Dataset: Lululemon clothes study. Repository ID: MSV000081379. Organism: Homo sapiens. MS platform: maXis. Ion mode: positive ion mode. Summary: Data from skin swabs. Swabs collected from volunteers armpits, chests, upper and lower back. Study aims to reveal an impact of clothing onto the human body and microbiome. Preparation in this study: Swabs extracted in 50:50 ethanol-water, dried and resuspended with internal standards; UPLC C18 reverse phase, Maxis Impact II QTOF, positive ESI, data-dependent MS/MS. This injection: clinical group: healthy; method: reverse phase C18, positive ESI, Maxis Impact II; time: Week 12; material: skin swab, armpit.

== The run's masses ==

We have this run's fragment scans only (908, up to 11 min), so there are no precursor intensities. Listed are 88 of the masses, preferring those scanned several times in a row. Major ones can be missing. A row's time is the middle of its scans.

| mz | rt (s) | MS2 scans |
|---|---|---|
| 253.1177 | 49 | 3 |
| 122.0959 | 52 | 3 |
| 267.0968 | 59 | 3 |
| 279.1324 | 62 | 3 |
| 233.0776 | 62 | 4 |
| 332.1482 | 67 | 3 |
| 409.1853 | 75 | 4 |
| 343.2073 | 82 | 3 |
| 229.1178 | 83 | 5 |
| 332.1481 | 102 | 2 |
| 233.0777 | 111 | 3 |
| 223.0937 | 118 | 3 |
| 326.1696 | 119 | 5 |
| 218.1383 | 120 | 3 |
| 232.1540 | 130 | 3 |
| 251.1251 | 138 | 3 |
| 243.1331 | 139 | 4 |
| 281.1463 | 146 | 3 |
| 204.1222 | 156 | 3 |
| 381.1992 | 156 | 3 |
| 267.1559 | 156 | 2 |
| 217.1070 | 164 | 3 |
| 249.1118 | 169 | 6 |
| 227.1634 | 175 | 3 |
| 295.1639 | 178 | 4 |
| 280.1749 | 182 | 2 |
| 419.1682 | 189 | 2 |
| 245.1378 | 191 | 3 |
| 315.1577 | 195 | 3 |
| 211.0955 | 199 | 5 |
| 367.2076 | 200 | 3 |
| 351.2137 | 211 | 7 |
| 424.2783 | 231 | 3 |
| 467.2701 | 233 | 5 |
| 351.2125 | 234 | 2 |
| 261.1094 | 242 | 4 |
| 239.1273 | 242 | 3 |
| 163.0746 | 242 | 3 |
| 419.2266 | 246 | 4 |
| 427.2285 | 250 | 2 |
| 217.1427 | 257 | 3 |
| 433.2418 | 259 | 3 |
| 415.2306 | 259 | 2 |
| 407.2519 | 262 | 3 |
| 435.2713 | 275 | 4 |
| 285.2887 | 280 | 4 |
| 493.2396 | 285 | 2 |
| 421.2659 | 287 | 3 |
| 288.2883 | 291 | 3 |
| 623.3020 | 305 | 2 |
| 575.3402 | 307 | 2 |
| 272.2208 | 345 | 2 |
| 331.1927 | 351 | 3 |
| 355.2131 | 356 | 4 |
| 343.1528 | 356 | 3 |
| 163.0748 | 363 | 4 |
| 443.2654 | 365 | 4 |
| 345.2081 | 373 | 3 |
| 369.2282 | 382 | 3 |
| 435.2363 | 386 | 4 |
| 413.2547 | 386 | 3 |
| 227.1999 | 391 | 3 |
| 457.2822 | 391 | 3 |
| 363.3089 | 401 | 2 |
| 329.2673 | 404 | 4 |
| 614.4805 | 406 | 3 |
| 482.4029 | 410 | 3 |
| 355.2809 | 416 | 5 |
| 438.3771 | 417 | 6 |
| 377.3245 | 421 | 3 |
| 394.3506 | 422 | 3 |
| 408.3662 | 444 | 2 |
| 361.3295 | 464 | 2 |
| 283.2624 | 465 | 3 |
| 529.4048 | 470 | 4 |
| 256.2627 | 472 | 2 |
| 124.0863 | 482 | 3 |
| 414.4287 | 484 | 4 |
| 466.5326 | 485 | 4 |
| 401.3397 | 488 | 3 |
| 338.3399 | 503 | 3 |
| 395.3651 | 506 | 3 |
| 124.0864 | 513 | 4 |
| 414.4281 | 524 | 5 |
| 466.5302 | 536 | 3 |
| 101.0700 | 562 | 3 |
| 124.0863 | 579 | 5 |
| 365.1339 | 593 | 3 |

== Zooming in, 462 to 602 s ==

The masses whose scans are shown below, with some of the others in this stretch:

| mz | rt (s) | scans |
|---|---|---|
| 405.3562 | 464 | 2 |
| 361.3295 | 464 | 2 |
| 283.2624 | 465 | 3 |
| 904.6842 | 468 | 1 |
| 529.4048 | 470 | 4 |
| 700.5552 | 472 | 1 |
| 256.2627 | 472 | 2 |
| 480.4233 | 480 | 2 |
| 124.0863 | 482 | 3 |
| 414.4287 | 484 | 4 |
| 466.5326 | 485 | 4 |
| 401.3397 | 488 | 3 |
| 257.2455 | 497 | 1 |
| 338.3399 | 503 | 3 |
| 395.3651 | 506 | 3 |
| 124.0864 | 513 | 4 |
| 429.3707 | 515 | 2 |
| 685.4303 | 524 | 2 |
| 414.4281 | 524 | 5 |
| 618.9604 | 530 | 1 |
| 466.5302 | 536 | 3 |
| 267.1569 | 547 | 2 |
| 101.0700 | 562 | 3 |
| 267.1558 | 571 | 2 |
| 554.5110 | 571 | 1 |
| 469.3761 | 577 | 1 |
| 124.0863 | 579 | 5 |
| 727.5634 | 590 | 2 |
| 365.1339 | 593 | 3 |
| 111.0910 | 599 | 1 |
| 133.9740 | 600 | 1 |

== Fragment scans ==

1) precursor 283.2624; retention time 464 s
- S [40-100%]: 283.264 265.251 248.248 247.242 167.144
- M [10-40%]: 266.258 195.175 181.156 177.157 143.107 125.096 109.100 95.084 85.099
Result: Composition C18H35O2+; not identified further. Likely class: Fatty Acyls.
Annotated peaks:
95.084 C7H11+
109.100 C8H13+
125.096 C8H13O+
143.107 C8H15O2+
167.144 C11H19O+
195.175 C13H23O+
247.242 C18H31+
265.251 C18H33O+
283.264 precursor

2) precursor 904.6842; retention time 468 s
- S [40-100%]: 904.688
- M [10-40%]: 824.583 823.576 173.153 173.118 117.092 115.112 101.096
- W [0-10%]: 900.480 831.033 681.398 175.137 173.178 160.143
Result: Small ions: 173.178 C8H21N4+, 160.143 C7H18N3O+.

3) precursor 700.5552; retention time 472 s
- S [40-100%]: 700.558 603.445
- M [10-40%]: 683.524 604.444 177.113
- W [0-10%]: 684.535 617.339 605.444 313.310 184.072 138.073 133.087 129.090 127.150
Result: Tentative composition C36H78NO11+. A better scan would help confirm this.

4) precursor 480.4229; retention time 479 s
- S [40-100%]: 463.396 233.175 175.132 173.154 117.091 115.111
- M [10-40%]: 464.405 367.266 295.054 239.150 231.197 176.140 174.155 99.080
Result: Mass differences fit NH3 to 463.396.

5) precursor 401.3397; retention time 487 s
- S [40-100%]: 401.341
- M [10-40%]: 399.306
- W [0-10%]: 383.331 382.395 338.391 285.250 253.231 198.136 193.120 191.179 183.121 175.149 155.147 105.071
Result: Tentative composition C27H45O2+.

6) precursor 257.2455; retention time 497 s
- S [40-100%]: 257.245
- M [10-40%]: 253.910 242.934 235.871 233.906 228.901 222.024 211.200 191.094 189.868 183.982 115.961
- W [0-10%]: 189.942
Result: Tentative composition C16H33O2+. A better scan would help confirm this.

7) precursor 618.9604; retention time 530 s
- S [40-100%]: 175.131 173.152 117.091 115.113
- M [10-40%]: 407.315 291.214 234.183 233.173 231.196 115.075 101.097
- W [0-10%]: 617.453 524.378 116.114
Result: Unknown.

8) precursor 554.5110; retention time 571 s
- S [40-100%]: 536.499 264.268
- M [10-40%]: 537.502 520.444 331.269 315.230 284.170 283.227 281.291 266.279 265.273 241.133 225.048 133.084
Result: Probably Cer 34:1;O3, C34H67NO4, as [M+H]+. Some main peaks are unassigned, so the spectrum may be mixed.

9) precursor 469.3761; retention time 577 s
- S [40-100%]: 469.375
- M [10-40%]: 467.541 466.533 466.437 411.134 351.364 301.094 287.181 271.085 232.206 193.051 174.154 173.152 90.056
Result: Small ions: 90.056 C3H8NO2+.

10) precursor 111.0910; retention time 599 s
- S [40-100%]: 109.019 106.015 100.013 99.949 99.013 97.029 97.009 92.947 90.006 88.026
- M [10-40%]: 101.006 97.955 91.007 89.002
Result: Tentative composition C6H11N2+. A better scan would help confirm this. Some main peaks are unassigned, so the spectrum may be mixed.

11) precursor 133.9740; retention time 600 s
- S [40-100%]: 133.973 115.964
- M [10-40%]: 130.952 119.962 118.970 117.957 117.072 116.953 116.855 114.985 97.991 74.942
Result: Composition C3H4NOS2+; not identified further. A better scan would help confirm this.

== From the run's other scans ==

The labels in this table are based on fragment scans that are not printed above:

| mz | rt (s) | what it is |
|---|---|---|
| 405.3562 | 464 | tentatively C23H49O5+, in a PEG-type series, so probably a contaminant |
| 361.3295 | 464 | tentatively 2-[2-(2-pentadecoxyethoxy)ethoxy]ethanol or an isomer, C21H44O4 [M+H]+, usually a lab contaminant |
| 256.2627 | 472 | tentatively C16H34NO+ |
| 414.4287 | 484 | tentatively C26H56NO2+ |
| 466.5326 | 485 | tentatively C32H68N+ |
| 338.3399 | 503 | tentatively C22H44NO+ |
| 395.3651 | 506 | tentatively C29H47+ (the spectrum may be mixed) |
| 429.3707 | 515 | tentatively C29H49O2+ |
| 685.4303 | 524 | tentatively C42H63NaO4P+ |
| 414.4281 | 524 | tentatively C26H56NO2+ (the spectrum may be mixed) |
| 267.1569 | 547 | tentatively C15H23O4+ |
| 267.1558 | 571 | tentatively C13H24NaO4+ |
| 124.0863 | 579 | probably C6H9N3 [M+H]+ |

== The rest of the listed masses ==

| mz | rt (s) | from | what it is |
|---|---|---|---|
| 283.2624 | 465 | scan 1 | C18H35O2+ |
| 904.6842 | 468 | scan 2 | unknown |
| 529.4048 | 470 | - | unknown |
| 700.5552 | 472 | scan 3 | tentatively C36H78NO11+ |
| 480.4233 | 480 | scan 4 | unknown |
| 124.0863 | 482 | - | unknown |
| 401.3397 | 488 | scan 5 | tentatively C27H45O2+ |
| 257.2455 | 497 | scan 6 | tentatively C16H33O2+ |
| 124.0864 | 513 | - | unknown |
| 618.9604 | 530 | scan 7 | unknown |
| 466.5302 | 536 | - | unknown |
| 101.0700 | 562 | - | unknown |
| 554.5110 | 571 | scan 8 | likely Cer 34:1;O3, C34H67NO4 [M+H]+ (the spectrum may be mixed) |
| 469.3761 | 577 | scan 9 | unknown |
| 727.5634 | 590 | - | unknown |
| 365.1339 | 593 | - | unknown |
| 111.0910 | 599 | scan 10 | tentatively C6H11N2+ (the spectrum may be mixed) |
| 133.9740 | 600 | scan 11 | probably C3H4NOS2+ |